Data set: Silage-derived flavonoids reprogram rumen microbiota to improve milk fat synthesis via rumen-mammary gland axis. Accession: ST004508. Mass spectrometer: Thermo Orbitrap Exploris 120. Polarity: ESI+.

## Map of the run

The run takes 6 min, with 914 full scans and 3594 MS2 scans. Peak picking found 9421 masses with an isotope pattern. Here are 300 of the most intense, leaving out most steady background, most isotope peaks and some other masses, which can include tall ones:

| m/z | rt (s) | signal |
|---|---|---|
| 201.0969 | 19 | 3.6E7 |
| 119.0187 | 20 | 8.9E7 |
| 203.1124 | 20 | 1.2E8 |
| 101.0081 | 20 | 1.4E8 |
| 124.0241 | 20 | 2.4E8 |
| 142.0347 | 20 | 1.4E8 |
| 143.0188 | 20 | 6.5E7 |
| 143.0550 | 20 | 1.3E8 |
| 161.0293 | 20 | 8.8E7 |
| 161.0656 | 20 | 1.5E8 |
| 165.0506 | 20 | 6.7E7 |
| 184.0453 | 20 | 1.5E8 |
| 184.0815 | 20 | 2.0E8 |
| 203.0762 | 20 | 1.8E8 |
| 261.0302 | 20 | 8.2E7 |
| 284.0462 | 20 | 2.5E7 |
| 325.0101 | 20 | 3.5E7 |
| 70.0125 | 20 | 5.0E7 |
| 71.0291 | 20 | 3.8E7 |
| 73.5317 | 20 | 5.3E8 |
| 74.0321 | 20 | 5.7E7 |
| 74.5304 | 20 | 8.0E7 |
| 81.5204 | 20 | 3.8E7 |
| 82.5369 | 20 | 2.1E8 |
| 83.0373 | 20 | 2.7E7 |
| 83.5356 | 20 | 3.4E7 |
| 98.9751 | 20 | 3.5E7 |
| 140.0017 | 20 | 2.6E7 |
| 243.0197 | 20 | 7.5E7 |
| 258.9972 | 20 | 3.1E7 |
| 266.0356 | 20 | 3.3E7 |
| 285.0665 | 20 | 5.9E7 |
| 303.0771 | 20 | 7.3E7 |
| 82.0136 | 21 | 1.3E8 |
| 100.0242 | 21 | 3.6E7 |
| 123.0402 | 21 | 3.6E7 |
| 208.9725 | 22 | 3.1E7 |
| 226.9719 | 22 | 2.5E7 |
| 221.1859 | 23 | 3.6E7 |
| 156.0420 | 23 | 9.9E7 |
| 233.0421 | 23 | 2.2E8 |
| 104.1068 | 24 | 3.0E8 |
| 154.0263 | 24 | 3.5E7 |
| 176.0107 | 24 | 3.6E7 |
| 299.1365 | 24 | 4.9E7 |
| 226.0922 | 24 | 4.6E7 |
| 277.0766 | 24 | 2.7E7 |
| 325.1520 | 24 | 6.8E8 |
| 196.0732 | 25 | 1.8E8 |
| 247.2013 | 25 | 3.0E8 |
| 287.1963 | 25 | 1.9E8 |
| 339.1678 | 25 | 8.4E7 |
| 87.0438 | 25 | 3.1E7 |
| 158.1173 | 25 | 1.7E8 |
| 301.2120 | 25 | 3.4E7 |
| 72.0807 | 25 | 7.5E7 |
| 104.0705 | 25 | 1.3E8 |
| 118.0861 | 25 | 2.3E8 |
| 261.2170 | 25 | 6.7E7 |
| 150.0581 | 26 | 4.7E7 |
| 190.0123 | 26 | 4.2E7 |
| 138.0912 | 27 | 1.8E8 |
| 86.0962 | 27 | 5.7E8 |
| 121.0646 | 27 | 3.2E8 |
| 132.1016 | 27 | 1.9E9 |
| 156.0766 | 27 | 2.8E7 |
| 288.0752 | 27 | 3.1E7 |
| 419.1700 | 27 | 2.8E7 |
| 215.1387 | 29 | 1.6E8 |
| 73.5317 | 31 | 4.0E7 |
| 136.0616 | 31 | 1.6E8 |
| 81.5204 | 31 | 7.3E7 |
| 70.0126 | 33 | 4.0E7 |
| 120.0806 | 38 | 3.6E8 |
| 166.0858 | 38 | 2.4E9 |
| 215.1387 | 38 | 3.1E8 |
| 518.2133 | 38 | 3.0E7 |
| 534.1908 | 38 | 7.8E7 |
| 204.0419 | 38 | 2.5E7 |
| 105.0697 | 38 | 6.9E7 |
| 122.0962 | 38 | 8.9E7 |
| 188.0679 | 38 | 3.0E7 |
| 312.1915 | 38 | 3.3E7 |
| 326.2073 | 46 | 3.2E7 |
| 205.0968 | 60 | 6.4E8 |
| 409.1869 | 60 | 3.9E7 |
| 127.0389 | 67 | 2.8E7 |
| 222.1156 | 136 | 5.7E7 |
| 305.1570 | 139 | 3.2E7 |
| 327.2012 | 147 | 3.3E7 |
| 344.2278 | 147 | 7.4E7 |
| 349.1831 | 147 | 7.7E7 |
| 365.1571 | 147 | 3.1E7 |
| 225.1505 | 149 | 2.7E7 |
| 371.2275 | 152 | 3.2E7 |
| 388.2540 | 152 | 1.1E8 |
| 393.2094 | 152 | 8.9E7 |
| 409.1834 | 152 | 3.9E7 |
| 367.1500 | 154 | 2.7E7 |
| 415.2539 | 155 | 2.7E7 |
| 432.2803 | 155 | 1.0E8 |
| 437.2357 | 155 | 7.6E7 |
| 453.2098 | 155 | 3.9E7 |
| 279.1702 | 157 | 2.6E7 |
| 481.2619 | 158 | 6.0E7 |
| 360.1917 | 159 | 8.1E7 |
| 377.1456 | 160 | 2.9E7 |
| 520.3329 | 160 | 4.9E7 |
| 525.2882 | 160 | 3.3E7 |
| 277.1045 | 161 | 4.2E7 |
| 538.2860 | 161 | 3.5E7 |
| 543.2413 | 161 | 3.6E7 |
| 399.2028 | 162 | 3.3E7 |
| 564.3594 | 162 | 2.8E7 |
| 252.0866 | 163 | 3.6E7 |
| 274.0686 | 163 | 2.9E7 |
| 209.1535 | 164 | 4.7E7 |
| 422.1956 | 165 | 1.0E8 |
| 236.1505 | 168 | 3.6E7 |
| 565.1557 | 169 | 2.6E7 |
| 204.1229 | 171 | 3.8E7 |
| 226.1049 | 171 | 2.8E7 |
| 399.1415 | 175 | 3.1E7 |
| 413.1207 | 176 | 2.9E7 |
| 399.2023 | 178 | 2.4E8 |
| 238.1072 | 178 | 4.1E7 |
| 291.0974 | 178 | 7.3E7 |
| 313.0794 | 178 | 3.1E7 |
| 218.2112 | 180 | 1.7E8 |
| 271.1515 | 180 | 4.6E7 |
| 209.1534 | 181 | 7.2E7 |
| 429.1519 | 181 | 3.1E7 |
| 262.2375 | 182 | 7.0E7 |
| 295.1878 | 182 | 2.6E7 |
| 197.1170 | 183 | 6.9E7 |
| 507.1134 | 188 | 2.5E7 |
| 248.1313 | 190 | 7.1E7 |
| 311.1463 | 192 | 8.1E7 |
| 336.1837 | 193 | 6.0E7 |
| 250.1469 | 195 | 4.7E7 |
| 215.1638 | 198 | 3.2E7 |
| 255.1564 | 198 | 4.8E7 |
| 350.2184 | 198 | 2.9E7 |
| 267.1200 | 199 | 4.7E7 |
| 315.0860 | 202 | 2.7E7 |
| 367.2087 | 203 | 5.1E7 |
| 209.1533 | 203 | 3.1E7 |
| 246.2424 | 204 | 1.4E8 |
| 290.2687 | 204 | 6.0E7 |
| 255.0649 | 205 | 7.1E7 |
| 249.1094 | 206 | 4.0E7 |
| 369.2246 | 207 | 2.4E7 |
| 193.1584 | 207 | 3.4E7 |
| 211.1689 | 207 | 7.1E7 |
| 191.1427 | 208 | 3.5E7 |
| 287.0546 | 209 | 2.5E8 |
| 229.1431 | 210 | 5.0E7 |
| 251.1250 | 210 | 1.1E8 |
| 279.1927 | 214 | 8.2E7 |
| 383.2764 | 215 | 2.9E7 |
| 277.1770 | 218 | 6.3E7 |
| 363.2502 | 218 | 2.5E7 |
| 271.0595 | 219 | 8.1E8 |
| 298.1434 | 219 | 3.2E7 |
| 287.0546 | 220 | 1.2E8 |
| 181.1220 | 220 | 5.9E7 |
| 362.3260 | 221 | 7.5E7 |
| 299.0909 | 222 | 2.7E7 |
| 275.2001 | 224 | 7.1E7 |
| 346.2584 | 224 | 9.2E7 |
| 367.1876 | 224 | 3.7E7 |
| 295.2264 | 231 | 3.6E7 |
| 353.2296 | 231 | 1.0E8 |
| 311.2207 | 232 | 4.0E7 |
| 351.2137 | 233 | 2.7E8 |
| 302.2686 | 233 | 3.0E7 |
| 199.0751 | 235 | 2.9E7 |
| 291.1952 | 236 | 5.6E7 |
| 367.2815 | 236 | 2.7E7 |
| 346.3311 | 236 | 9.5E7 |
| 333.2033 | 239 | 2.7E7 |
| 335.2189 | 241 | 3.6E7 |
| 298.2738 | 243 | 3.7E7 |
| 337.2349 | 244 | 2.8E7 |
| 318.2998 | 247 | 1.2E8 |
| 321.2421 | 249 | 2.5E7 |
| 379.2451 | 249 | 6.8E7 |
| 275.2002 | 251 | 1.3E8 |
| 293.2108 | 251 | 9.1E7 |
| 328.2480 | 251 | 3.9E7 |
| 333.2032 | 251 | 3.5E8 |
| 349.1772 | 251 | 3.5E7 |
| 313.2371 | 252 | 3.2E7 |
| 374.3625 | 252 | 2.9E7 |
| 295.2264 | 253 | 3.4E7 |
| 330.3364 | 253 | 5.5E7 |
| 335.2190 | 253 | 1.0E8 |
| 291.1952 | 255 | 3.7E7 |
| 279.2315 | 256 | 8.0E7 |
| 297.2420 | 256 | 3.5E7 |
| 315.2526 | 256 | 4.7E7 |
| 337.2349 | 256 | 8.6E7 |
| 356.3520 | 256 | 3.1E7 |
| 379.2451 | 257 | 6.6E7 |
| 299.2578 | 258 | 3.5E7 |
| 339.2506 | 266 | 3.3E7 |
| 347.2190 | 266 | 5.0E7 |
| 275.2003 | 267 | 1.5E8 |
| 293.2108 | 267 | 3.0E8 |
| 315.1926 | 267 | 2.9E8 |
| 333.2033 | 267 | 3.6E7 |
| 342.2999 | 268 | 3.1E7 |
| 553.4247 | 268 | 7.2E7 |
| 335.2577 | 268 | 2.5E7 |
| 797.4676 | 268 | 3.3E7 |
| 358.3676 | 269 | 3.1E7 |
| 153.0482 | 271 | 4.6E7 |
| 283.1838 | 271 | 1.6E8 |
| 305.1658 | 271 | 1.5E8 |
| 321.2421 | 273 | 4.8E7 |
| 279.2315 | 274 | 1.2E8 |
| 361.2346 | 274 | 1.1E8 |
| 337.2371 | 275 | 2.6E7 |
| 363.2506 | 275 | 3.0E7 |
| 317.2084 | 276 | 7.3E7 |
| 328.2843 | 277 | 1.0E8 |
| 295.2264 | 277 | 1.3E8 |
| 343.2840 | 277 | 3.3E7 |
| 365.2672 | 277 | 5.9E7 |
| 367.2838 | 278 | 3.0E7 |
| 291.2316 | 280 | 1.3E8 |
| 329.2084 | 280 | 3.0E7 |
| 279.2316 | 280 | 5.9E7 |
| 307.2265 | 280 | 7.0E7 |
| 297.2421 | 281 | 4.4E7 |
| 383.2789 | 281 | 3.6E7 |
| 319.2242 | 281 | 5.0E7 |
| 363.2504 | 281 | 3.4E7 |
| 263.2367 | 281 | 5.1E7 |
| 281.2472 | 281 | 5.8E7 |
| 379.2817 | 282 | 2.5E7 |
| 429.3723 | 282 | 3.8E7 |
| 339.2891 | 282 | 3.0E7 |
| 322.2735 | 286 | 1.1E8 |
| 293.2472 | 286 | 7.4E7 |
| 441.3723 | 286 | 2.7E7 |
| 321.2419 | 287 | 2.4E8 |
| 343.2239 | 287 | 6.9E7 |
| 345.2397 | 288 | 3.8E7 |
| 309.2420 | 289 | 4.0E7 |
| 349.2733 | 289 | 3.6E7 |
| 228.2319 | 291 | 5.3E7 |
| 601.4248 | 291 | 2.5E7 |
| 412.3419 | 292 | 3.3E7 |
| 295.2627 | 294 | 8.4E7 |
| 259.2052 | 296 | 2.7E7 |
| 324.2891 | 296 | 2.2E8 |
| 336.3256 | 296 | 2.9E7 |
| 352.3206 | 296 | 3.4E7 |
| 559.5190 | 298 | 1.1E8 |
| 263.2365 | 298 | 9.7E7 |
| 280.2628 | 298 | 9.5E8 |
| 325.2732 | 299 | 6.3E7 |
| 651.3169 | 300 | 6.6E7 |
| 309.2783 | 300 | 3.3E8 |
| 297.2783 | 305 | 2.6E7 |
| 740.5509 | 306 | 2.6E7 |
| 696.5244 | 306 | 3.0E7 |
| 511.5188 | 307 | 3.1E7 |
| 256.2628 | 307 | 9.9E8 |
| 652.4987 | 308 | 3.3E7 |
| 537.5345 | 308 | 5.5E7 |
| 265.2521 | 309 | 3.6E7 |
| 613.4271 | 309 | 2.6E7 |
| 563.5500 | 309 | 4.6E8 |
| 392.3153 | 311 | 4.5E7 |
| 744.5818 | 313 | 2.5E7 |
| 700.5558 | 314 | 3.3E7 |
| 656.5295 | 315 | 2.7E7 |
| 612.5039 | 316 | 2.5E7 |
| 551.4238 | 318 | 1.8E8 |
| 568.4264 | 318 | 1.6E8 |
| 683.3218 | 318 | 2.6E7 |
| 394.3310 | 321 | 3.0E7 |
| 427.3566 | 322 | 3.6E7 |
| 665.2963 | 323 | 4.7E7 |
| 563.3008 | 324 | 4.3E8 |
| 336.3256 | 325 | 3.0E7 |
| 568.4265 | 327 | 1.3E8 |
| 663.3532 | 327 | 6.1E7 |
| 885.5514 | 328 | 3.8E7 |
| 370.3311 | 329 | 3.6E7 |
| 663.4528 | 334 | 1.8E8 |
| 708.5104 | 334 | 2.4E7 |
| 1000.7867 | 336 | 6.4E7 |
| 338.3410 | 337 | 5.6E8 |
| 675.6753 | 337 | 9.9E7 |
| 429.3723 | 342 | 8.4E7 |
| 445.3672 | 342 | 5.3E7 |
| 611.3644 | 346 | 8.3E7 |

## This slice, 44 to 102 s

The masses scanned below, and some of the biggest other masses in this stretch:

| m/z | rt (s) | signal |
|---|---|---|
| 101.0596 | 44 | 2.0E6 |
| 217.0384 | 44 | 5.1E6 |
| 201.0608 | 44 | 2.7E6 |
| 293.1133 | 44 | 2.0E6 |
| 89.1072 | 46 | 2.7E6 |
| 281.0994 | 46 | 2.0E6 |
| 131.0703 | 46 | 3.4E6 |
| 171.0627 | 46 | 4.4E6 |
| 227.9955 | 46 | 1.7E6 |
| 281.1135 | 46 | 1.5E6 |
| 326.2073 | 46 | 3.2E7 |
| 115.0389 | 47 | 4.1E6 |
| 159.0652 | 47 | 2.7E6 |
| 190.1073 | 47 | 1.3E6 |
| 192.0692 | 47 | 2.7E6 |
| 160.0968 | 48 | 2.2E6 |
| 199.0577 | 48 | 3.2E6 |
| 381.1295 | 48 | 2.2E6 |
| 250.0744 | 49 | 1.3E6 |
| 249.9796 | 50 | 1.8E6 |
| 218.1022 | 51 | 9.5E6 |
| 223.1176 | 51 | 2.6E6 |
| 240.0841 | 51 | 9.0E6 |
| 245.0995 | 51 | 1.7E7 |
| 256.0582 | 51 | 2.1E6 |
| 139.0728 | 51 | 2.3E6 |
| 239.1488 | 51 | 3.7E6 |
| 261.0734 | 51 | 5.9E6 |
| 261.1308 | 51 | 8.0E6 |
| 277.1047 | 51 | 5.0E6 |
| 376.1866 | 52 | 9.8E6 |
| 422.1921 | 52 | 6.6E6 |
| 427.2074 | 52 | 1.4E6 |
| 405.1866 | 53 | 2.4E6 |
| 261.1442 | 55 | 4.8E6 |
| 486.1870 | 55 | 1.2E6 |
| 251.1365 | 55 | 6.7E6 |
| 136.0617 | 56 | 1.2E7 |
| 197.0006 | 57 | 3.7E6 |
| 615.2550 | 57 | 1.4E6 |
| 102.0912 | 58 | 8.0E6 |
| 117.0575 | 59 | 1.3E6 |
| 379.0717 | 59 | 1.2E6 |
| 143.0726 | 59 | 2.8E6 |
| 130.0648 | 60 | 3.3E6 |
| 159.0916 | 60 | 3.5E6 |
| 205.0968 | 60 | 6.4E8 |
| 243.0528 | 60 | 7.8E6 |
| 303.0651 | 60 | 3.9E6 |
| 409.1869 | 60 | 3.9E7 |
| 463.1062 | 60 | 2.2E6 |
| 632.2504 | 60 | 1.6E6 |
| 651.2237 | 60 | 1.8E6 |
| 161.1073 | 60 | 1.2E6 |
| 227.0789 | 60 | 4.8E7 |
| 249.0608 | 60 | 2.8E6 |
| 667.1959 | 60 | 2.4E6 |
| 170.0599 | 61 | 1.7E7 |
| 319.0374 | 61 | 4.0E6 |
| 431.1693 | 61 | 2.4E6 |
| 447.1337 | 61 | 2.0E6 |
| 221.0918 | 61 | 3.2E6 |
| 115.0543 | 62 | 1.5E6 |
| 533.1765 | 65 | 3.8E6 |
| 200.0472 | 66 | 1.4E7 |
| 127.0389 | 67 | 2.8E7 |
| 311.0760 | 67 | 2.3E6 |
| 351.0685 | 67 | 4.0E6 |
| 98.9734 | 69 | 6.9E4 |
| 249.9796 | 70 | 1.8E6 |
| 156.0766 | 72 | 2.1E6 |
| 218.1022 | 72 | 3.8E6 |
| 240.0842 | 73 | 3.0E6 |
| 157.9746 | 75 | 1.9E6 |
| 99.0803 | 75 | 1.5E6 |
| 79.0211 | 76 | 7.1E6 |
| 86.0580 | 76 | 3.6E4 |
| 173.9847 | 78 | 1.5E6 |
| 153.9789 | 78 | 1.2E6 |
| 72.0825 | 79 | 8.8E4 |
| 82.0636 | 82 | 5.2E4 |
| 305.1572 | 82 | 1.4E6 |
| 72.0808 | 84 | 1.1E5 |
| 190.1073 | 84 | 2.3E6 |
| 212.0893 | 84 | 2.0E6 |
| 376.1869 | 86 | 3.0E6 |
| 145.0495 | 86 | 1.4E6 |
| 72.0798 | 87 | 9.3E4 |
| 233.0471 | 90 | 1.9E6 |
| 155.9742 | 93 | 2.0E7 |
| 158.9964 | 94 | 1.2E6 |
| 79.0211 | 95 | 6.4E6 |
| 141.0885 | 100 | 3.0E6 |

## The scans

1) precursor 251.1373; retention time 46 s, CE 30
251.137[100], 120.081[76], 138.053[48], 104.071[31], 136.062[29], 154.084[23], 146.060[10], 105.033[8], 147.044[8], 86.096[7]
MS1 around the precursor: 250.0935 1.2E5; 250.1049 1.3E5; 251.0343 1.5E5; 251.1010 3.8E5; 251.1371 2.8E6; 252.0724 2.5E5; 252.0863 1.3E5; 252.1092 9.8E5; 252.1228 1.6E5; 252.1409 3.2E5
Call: Best ion formula, uncertain: C11H20N2NaO3+. Confidence 0.56.
Fragment ions: 86.096 C5H12N+ loss of C6H8NNaO3; 104.071 C4H10NO2+ loss of C7H10NNaO; 105.033 C7H5O+; 120.081 C8H10N+; 138.053 C5H9NNaO2+ loss of C6H11NO; 146.060 C9H8NO+; 154.084 C6H13NNaO2+ loss of C5H7NO; 251.137 C11H20N2NaO3+ (precursor)

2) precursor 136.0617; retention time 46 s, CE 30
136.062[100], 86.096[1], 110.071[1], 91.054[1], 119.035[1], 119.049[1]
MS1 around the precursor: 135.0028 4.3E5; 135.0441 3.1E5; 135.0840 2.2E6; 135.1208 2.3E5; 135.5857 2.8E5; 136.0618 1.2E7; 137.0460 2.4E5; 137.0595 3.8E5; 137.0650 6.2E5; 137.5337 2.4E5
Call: Best ion formula, uncertain: C5H6N5+.

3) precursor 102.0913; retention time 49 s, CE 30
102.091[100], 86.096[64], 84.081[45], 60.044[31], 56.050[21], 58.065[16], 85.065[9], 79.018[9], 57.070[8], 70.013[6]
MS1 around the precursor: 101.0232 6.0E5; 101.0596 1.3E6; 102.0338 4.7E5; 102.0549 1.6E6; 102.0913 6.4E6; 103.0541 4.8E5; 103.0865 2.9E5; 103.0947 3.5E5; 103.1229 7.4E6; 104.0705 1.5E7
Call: Ion formula C5H12NO+; adduct and structure open. Confidence 0.98.
Fragment ions: 56.050 C3H6N+ loss of C2H6O; 57.070 C4H9+ loss of CH3NO; 58.065 C3H8N+ loss of C2H4O; 60.044 C2H6NO+ loss of C3H6; 84.081 C5H10N+ loss of H2O; 85.065 C5H9O+ loss of NH3; 102.091 C5H12NO+ (precursor)

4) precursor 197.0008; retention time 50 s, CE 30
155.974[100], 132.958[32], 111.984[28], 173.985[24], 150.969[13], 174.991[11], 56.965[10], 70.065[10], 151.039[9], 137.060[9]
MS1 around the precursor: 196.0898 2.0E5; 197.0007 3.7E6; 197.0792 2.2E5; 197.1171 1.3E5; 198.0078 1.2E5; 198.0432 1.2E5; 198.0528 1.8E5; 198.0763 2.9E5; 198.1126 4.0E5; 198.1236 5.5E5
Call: Reads as metal adduct ion. Confidence 0.75.

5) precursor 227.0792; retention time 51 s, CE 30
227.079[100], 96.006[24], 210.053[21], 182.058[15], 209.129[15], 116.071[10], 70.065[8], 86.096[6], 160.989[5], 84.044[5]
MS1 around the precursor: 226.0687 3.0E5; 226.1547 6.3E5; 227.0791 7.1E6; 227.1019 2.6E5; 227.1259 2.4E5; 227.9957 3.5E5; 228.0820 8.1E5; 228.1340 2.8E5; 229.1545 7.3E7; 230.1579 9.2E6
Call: Tentatively Tryptophan, NC(Cc1c[nH]c2ccccc12)C(=O)O or a related isomer (C11H12N2O2, [M+Na]+). Confidence 0.59.
Candidates for C11H12N2O2 [M+Na]+, with the chance of each: Tryptophan, NC(Cc1c[nH]c2ccccc12)C(=O)O 34%; Isotryptophan, NC(Cc1cc2ccccc2[nH]1)C(=O)O 3%; none of these 63%
Fragment ions: 70.065 C4H8N+ loss of C7H4NNaO2; 84.044 C4H6NO+ loss of C7H6NNaO; 96.006 C2H3NNaO2+ loss of C9H9N; 116.071 C5H10NO2+ loss of C6H2NNa; 182.058 C10H9NNaO+ loss of CH3NO; 210.053 C11H9NNaO2+ loss of NH3; 227.079 C11H12N2NaO2+ (precursor)

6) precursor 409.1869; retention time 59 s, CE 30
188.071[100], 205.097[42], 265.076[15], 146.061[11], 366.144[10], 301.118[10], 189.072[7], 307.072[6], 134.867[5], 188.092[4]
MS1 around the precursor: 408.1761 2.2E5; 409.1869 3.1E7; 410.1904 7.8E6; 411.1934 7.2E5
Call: Appears at about the same time as scan 5, and together they fit one molecule, C11H12N2O2, as [M+Na]+ there and [2M+H]+ here. So this ion is probably C22H25N4O4+.
Fragment ions: 146.061 C9H8NO+; 188.071 C11H10NO2+; 205.097 C11H13N2O2+; 301.118 C16H17N2O4+ loss of C6H8N2; 366.144 C20H20N3O4+ loss of C2H5N

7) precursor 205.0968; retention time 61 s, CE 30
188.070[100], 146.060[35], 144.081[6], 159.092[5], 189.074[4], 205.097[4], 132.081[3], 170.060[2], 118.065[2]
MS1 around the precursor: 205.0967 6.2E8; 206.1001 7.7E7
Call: Elutes with scan 5, and together they fit one molecule, C11H12N2O2, as [M+Na]+ there and [M+H]+ here. Tryptophan, C11H12N2O2, [M+H]+, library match (level 2). SMILES c1[nH]c2ccccc2c1CC(N)C(=O)O The isomer O=C(O)CNCc1c[nH]c2ccccc12 fits about as well.
Fragment ions: 118.065 C8H8N+ loss of C3H5NO2; 132.081 C9H10N+ loss of C2H3NO2; 144.081 C10H10N+ loss of CH3NO2; 146.060 C9H8NO+ loss of C2H5NO; 159.092 C10H11N2+ loss of CH2O2; 170.060 C11H8NO+ loss of H2O + NH3; 188.070 C11H10NO2+ loss of NH3; 205.097 C11H13N2O2+ (precursor)

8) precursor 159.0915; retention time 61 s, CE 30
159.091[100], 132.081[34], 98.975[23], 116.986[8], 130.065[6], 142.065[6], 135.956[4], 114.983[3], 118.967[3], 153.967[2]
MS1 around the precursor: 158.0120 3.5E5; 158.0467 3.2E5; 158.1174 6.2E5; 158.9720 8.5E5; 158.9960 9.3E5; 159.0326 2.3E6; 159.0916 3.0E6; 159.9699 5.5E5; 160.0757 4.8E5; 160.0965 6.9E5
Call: Ion formula C10H11N2+; adduct and structure open. Confidence 1.00.
Fragment ions: 130.065 C9H8N+ loss of CH3N; 132.081 C9H10N+ loss of HCN; 142.065 C10H8N+ loss of NH3; 159.091 C10H11N2+ (precursor)

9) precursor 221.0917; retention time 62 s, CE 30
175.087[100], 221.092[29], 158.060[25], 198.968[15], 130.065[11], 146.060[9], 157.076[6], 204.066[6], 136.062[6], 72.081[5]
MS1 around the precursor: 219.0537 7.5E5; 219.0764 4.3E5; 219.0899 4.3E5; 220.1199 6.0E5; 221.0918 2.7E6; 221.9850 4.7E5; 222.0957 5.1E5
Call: [M+H]+ of C11H12N2O3; best candidate, uncertain: Oxindolylalanine, NC(CC1C(=O)Nc2ccccc21)C(=O)O. Confidence 0.62.
Candidates for C11H12N2O3 [M+H]+, with the chance of each: Oxindolylalanine, NC(CC1C(=O)Nc2ccccc21)C(=O)O 62%; O=C(O)C1CC2c3ccccc3NOC2N1 4%; 2-(3-amino-2-oxo-3,4-dihydro-1H-quinolin-4-yl)acetic acid, NC1C(=O)Nc2ccccc2C1CC(=O)O 4%; O=C(O)C1CC2(O)c3ccccc3NC2N1 3%; none of these 27%
Fragment ions: 130.065 C9H8N+ loss of C2H5NO3; 146.060 C9H8NO+ loss of C2H5NO2; 157.076 C10H9N2+ loss of CH2O2 + H2O; 158.060 C10H8NO+ loss of CH5NO2; 175.087 C10H11N2O+ loss of CH2O2; 204.066 C11H10NO3+ loss of NH3; 221.092 C11H13N2O3+ (precursor)

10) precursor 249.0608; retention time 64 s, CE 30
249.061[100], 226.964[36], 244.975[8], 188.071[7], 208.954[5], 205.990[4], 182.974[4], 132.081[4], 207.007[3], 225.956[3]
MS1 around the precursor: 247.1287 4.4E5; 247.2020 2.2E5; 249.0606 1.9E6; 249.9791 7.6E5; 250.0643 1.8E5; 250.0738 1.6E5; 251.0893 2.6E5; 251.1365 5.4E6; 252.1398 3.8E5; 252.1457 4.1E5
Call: Comes out with scan 7, and together they fit one molecule, C11H12N2O2, as [M+H]+ there and [M+2Na-H]+ here. Without that clue: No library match. No formula scored well.

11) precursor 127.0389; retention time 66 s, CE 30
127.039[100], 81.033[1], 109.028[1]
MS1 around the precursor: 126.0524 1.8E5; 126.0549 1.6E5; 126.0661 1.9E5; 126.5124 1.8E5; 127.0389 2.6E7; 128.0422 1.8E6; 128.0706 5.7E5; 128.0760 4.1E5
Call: Ion formula C6H7O3+; adduct and structure open. Possibly formed in the source. Confidence 1.00.
Fragment ions: 81.033 C5H5O+ loss of CH2O2; 109.028 C6H5O2+ loss of H2O; 127.039 C6H7O3+ (precursor)

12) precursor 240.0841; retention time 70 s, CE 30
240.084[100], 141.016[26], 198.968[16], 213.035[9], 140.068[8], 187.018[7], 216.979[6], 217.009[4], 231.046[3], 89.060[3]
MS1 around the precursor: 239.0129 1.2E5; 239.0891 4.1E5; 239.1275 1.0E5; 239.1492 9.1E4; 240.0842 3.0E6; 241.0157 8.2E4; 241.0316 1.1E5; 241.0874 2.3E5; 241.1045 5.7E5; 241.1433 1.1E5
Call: Ion C9H15NNaO5+, likely [M+Na]+ of C9H15NO5; structure open.

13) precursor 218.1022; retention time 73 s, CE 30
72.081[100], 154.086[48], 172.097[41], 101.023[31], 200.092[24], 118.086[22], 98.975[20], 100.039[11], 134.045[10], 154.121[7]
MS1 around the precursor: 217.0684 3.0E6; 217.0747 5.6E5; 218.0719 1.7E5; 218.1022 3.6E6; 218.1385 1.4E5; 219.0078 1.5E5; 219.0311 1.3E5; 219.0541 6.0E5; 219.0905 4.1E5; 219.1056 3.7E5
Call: Likely 2-(3-carboxypropanoylamino)-3-methylbutanoic acid, CC(C)C(NC(=O)CCC(=O)O)C(=O)O (C9H15NO5, [M+H]+). Confidence 0.70. Class: Carboxylic acids and derivatives.
Candidates for C9H15NO5 [M+H]+, with the chance of each: 2-(3-carboxypropanoylamino)-3-methylbutanoic acid, CC(C)C(NC(=O)CCC(=O)O)C(=O)O 70%; none of these 30%
Fragment ions: 72.081 C4H10N+ valine immonium; 100.039 C4H6NO2+ loss of C5H10O3; 101.023 C4H5O3+ (*C(=O)CCC(=O)O); 118.086 C5H12NO2+ (*NC(C(=O)O)C(C)C); 134.045 C4H8NO4+ loss of C5H8O; 154.086 C8H12NO2+ loss of CH2O2 + H2O; 172.097 C8H14NO3+ loss of CH2O2; 200.092 C9H14NO4+ loss of H2O

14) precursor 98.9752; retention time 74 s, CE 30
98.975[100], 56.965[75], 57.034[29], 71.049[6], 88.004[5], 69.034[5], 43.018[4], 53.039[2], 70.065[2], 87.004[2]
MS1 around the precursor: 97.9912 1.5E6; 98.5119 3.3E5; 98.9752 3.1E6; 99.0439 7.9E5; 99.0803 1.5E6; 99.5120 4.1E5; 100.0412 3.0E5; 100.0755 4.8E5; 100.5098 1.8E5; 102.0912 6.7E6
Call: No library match. No formula scored well. Mass differences fit C2H2O to 56.965. The spectrum may be mixed.

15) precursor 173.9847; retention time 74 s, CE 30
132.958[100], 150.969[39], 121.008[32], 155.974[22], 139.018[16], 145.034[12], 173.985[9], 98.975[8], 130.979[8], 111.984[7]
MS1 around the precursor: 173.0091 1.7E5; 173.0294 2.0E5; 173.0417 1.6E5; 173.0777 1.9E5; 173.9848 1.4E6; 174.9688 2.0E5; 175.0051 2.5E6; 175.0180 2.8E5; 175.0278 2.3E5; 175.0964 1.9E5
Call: Reads as inorganic or metal-containing ion. Confidence 0.80.

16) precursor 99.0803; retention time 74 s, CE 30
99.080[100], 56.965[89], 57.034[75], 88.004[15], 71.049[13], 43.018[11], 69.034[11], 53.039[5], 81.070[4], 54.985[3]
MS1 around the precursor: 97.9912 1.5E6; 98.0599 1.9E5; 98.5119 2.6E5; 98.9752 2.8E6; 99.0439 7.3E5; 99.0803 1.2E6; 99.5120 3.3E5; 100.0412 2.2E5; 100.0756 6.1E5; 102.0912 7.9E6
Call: Ion C6H11O+, likely [M+H]+ of C6H10O; structure open. Confidence 0.76. The spectrum may be mixed.
Fragment ions: 43.018 C2H3O+ loss of C4H8; 53.039 C4H5+ loss of C2H6O; 57.034 C3H5O+ loss of C3H6; 69.034 C4H5O+ loss of C2H6; 71.049 C4H7O+ loss of C2H4; 81.070 C6H9+ loss of H2O; 99.080 C6H11O+ (precursor)

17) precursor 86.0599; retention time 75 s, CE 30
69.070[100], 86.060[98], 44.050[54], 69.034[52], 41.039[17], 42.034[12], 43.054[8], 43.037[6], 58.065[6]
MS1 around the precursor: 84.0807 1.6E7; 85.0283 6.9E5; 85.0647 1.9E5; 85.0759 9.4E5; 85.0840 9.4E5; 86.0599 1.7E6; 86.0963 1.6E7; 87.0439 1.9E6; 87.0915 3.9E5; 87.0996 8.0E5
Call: Ion C4H8NO+, likely [M+H]+ of C4H7NO; structure open. Confidence 0.98. The spectrum may be mixed.
Fragment ions: 41.039 C3H5+ loss of CH3NO; 42.034 C2H4N+ loss of C2H4O; 43.054 C3H7+ loss of HNCO; 44.050 C2H6N+ loss of C2H2O; 58.065 C3H8N+ loss of CO; 69.034 C4H5O+ loss of NH3; 86.060 C4H8NO+ (precursor)

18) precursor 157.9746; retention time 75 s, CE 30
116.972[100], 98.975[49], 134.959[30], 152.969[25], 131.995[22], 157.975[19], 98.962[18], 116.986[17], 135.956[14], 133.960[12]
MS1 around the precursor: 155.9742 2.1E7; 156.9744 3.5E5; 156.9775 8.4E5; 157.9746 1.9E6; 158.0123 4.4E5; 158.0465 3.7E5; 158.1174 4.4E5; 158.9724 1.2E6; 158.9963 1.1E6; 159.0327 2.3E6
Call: Reads as inorganic or metal-containing ion. Confidence 0.80.

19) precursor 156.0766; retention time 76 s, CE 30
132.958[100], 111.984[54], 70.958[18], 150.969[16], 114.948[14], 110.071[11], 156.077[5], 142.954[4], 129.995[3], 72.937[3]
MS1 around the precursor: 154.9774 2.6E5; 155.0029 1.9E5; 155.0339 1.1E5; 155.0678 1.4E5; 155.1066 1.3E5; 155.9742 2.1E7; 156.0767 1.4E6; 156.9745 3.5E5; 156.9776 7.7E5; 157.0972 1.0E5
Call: Reads as inorganic or metal-containing ion. Confidence 0.80. The spectrum may be mixed.

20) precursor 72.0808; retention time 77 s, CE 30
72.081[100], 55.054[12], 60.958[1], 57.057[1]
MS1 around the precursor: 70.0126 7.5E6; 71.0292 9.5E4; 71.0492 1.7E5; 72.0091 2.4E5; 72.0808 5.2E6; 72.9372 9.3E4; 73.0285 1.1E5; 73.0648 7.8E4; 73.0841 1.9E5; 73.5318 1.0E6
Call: Ion formula C4H10N+; adduct and structure open. Possibly formed in the source. Confidence 1.00.
Fragment ions: 55.054 C4H7+ loss of NH3; 72.081 C4H10N+ (precursor)

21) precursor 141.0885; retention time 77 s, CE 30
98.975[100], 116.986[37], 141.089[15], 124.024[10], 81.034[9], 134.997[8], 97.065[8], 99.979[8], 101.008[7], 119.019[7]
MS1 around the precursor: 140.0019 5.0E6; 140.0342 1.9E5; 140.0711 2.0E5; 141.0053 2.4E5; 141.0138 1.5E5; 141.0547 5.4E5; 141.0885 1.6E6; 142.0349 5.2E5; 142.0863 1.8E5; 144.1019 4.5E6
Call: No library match. No formula scored well. Small ions: 97.065 C6H9O+, 81.034 C5H5O+.

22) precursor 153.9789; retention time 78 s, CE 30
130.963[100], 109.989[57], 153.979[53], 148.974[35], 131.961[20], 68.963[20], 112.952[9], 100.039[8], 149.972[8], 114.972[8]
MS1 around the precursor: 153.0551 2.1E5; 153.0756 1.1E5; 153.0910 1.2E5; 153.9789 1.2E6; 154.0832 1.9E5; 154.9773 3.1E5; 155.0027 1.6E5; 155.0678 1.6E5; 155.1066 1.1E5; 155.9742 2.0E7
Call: Reads as inorganic or metal-containing ion. Confidence 0.80.

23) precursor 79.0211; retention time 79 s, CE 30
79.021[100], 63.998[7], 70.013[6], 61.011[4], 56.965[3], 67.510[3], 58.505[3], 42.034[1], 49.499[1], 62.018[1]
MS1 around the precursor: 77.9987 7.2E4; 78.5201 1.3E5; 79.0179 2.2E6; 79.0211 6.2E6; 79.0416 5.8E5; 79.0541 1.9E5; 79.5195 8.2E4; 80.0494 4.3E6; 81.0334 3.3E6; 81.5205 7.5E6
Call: Likely Dimethyl sulfoxide, C[S+](C)[O-] (C2H6OS, [M+H]+).

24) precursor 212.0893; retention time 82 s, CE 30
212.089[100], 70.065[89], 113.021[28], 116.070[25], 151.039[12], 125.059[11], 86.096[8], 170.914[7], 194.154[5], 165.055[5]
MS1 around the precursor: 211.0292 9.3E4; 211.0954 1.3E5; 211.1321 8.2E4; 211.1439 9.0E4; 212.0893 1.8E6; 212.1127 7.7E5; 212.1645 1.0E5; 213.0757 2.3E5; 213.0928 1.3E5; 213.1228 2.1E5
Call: Tentatively N-Lactoyl-valine (N-Lac-Val), CC(O)C(=O)NC(C(=O)O)C(C)C or a related isomer (C8H15NO4, [M+Na]+). Confidence 0.55. Class: Carboxylic acids and derivatives.
Candidates for C8H15NO4 [M+Na]+, with the chance of each: N-Lactoyl-valine (N-Lac-Val), CC(O)C(=O)NC(C(=O)O)C(C)C 47%; CCCC(NC(=O)C(C)O)C(=O)O (in silico) 3%; none of these 50%
Fragment ions: 70.065 C4H8N+ loss of C4H7NaO4; 86.096 C5H12N+ loss of C3H3NaO4; 113.021 C3H6NaO3+ loss of C5H9NO; 116.070 C5H10NO2+ loss of C3H5NaO2; 125.059 C7H9O2+; 212.089 C8H15NNaO4+ (precursor)

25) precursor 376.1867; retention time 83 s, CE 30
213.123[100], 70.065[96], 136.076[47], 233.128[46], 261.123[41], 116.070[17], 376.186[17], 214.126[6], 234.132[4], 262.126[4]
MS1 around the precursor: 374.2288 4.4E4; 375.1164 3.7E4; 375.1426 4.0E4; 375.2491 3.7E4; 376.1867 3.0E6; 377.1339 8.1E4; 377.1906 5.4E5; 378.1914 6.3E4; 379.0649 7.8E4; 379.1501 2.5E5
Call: Likely Tyr-Pro-Pro, NC(Cc1ccc(O)cc1)C(=O)N1CCCC1C(=O)N1CCCC1C(=O)O or a close isomer (C19H25N3O5, [M+H]+). Confidence 0.75. Class: Polypeptides.
Fragment ions: 70.065 C4H8N+; 116.070 C5H10NO2+; 136.076 C8H10NO+; 213.123 C10H17N2O3+ loss of C9H9NO2; 233.128 C13H17N2O2+ loss of C6H9NO3; 261.123 C14H17N2O3+ loss of C5H9NO2; 376.186 C19H26N3O5+ (precursor)

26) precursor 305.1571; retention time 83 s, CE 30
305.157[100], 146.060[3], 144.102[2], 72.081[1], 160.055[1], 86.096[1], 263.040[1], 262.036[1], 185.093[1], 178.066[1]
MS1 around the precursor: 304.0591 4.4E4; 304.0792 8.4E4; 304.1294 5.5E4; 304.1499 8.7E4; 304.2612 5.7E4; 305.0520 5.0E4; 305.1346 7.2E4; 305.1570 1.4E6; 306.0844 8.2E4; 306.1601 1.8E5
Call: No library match. No formula scored well. Small ions: 144.102 C7H14NO2+, 86.096 C5H12N+, 72.081 C4H10N+.

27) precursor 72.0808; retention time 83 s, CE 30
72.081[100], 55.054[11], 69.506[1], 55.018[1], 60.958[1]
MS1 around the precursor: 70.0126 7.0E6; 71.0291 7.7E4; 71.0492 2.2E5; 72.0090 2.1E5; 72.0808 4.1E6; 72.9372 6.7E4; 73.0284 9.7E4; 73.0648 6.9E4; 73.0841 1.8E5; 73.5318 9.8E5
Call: Ion formula C4H10N+; adduct and structure open. Possibly formed in the source. Confidence 1.00.
Fragment ions: 55.054 C4H7+ loss of NH3; 72.081 C4H10N+ (precursor)

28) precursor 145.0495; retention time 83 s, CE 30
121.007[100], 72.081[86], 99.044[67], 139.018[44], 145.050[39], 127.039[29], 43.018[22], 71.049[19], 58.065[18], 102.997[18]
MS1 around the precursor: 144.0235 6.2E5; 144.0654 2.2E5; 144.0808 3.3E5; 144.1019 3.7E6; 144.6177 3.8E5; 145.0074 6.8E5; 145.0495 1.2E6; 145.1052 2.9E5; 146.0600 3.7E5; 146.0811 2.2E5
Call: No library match. No formula scored well. Mass differences fit CH2O2 to 99.044. Small ions: 127.039 C6H7O3+, 99.044 C5H7O2+, 71.049 C4H7O+, 43.018 C2H3O+. The spectrum may be mixed.

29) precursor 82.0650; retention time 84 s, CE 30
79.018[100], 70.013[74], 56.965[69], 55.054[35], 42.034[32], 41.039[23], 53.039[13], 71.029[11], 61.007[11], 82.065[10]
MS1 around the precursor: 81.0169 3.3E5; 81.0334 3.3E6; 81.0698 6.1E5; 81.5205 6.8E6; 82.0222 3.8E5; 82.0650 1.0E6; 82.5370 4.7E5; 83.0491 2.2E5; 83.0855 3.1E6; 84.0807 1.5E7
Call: Best ion formula, uncertain: C5H8N+. This spectrum alone may not be enough to confirm it. Much of the strong signal is not assigned to this ion. The spectrum may be mixed.

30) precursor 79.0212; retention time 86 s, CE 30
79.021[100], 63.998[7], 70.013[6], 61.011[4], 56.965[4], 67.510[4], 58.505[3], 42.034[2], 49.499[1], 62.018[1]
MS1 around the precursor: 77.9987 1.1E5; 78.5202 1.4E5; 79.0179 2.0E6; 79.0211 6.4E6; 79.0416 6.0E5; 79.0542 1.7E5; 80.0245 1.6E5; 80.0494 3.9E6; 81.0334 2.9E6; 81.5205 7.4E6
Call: Likely Dimethyl sulfoxide, C[S+](C)[O-] (C2H6OS, [M+H]+).

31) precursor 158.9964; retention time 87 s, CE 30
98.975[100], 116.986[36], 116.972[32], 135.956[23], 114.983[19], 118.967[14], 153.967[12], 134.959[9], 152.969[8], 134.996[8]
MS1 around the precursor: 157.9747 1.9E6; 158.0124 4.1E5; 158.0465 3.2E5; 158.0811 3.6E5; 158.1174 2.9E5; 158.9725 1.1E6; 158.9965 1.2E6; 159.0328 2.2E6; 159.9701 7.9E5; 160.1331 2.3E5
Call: Reads as inorganic or metal-containing ion. Confidence 0.80. The spectrum may be mixed.

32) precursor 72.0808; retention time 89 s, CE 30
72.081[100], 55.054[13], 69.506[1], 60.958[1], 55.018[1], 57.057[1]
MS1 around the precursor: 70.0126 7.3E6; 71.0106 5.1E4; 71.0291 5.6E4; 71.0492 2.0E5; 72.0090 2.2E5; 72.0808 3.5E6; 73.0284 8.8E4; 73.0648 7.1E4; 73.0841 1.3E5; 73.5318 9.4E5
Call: Ion formula C4H10N+; adduct and structure open. Possibly formed in the source. Confidence 1.00.
Fragment ions: 55.054 C4H7+ loss of NH3; 72.081 C4H10N+ (precursor)

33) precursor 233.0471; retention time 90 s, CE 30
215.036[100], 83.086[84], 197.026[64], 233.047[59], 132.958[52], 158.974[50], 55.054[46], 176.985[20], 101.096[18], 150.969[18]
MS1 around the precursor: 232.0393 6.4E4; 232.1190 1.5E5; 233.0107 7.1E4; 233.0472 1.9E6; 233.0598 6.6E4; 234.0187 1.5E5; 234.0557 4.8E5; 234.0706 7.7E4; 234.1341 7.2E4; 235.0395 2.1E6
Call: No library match. No formula scored well. Mass differences fit H2O to 215.036, 2 H2O to 197.026, C4H8 to 176.985. Small ions: 83.086 C6H11+, 55.054 C4H7+.

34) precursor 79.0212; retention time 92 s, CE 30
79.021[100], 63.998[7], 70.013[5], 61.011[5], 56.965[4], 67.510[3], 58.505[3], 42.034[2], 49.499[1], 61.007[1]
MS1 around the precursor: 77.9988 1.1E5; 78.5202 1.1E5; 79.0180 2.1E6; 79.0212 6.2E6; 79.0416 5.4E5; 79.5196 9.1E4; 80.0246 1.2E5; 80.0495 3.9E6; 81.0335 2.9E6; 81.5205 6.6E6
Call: Likely Dimethyl sulfoxide, C[S+](C)[O-] (C2H6OS, [M+H]+).

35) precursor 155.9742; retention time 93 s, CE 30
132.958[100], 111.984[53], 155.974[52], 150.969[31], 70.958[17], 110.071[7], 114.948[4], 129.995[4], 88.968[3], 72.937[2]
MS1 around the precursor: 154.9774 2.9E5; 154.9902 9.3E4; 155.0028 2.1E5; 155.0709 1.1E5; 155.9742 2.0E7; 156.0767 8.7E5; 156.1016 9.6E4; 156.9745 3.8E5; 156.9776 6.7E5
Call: Reads as inorganic or metal-containing ion. Confidence 0.80.

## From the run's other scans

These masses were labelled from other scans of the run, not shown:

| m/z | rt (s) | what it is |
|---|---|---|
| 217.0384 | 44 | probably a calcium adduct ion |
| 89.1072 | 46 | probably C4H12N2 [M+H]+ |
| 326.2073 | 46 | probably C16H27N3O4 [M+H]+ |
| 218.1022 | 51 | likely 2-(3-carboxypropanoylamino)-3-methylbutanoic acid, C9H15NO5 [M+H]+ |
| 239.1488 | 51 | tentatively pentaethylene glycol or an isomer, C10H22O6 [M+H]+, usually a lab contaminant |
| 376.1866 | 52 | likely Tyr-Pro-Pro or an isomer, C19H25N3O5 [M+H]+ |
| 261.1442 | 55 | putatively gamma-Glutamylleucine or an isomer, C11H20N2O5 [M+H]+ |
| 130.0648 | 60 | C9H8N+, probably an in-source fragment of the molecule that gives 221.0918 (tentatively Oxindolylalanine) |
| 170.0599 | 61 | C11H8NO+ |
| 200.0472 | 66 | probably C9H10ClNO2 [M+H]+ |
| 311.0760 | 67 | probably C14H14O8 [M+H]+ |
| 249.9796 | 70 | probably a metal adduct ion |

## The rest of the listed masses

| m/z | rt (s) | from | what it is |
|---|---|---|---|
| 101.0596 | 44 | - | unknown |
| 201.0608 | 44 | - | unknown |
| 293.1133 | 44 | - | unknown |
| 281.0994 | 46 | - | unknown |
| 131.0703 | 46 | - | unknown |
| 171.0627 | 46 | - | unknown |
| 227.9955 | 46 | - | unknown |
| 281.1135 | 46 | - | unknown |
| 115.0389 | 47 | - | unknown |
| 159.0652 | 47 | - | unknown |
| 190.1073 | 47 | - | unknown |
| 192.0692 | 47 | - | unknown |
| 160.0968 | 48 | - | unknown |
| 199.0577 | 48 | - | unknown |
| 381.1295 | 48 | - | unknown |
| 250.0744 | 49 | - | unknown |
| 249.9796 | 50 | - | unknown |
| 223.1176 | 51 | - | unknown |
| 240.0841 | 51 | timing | probably [M+Na]+ of the molecule that gives 218.1022 (C9H15NO5) |
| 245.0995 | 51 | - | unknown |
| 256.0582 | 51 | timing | probably [M+K]+ of the molecule that gives 218.1022 (C9H15NO5) |
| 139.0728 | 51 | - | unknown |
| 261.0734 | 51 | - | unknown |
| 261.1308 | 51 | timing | probably [M+Na]+ of the molecule that gives 239.1488 (tentatively pentaethylene glycol or an isomer), usually a lab contaminant |
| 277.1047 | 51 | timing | probably [M+K]+ of the molecule that gives 239.1488 (tentatively pentaethylene glycol or an isomer), usually a lab contaminant |
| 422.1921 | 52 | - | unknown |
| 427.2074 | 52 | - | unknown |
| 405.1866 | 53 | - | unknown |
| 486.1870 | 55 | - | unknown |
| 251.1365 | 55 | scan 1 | tentatively C11H20N2NaO3+ |
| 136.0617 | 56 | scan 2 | tentatively C5H6N5+ |
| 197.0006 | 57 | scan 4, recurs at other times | probably a metal adduct ion (perhaps background, or a peak's tail) |
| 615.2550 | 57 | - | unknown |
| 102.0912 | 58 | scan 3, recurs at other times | C5H12NO+ (perhaps background, or a peak's tail) |
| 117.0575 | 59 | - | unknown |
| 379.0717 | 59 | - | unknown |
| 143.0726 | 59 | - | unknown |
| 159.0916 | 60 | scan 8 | C10H11N2+ |
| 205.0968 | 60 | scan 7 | putatively Tryptophan or an isomer, C11H12N2O2 [M+H]+ |
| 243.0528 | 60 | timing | probably [M+K]+ of the molecule that gives 205.0968 (putatively Tryptophan or an isomer) |
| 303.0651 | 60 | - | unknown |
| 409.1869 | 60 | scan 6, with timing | probably [2M+H]+ of the molecule that gives 205.0968 (putatively Tryptophan or an isomer) |
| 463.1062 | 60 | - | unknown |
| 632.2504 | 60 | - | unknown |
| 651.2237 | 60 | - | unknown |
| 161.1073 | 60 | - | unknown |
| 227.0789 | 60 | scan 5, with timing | probably [M+Na]+ of the molecule that gives 205.0968 (putatively Tryptophan or an isomer) |
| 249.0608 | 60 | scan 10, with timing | probably [M+2Na-H]+ of the molecule that gives 205.0968 (putatively Tryptophan or an isomer) |
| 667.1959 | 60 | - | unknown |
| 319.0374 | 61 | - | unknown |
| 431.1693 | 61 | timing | probably [2M+Na]+ of the molecule that gives 205.0968 (putatively Tryptophan or an isomer) |
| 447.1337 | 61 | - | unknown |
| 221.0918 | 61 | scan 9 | tentatively Oxindolylalanine, C11H12N2O3 [M+H]+ |
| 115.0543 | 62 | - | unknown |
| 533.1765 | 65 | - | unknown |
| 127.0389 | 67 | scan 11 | C6H7O3+ |
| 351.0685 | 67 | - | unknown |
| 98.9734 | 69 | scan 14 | unknown |
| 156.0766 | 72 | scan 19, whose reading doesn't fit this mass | unknown |
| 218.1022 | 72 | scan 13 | likely 2-(3-carboxypropanoylamino)-3-methylbutanoic acid, C9H15NO5 [M+H]+ |
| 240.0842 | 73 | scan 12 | probably C9H15NO5 [M+Na]+ |
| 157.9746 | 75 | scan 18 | probably an inorganic or metal-containing ion |
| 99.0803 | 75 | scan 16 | probably C6H10O [M+H]+ (the spectrum may be mixed) |
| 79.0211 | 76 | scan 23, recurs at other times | likely Dimethyl sulfoxide, C2H6OS [M+H]+, usually a lab contaminant (perhaps background, or a peak's tail) |
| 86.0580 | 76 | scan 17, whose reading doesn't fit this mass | unknown |
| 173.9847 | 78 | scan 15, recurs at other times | probably an inorganic or metal-containing ion (perhaps background, or a peak's tail) |
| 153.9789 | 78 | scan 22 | probably an inorganic or metal-containing ion |
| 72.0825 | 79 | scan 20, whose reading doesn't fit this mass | unknown |
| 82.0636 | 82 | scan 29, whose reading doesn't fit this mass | unknown |
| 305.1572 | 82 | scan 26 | unknown |
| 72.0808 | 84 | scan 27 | C4H10N+ |
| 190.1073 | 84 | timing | probably [M+H]+ of the molecule that gives 212.0893 (tentatively N-Lactoyl-valine (N-Lac-Val) or an isomer) |
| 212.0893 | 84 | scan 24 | tentatively N-Lactoyl-valine (N-Lac-Val) or an isomer, C8H15NO4 [M+Na]+ |
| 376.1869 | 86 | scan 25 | likely Tyr-Pro-Pro or an isomer, C19H25N3O5 [M+H]+ |
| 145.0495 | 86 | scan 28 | unknown |
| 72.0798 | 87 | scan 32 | C4H10N+ |
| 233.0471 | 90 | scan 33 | unknown |
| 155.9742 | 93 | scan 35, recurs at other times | probably an inorganic or metal-containing ion (perhaps background, or a peak's tail) |
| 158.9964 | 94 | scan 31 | probably an inorganic or metal-containing ion |
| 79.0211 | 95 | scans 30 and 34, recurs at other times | likely Dimethyl sulfoxide, C2H6OS [M+H]+, usually a lab contaminant (perhaps background, or a peak's tail) |
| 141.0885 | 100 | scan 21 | unknown |

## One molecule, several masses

- At 51 s, 3 masses probably come from one molecule, likely 2-(3-carboxypropanoylamino)-3-methylbutanoic acid (C9H15NO5): 218.1022 [M+H]+, 240.0841 [M+Na]+ and 256.0582 [M+K]+.
- At 51 s, 3 masses probably come from one molecule, tentatively pentaethylene glycol or an isomer (C10H22O6), usually a lab contaminant: 239.1488 [M+H]+, 261.1308 [M+Na]+ and 277.1047 [M+K]+.
- At 60 s, 6 masses probably come from one molecule, putatively Tryptophan or an isomer (C11H12N2O2): 205.0968 [M+H]+, 227.0789 [M+Na]+, 243.0528 [M+K]+, 249.0608 [M+2Na-H]+, 409.1869 [2M+H]+ and 431.1693 [2M+Na]+.
- At 61 s, 2 masses probably come from one molecule, tentatively Oxindolylalanine (C11H12N2O3): 221.0918 [M+H]+ and 130.0648 fragment.
- At 84 s, 2 masses probably come from one molecule, tentatively N-Lactoyl-valine (N-Lac-Val) or an isomer (C8H15NO4): 212.0893 [M+Na]+ and 190.1073 [M+H]+.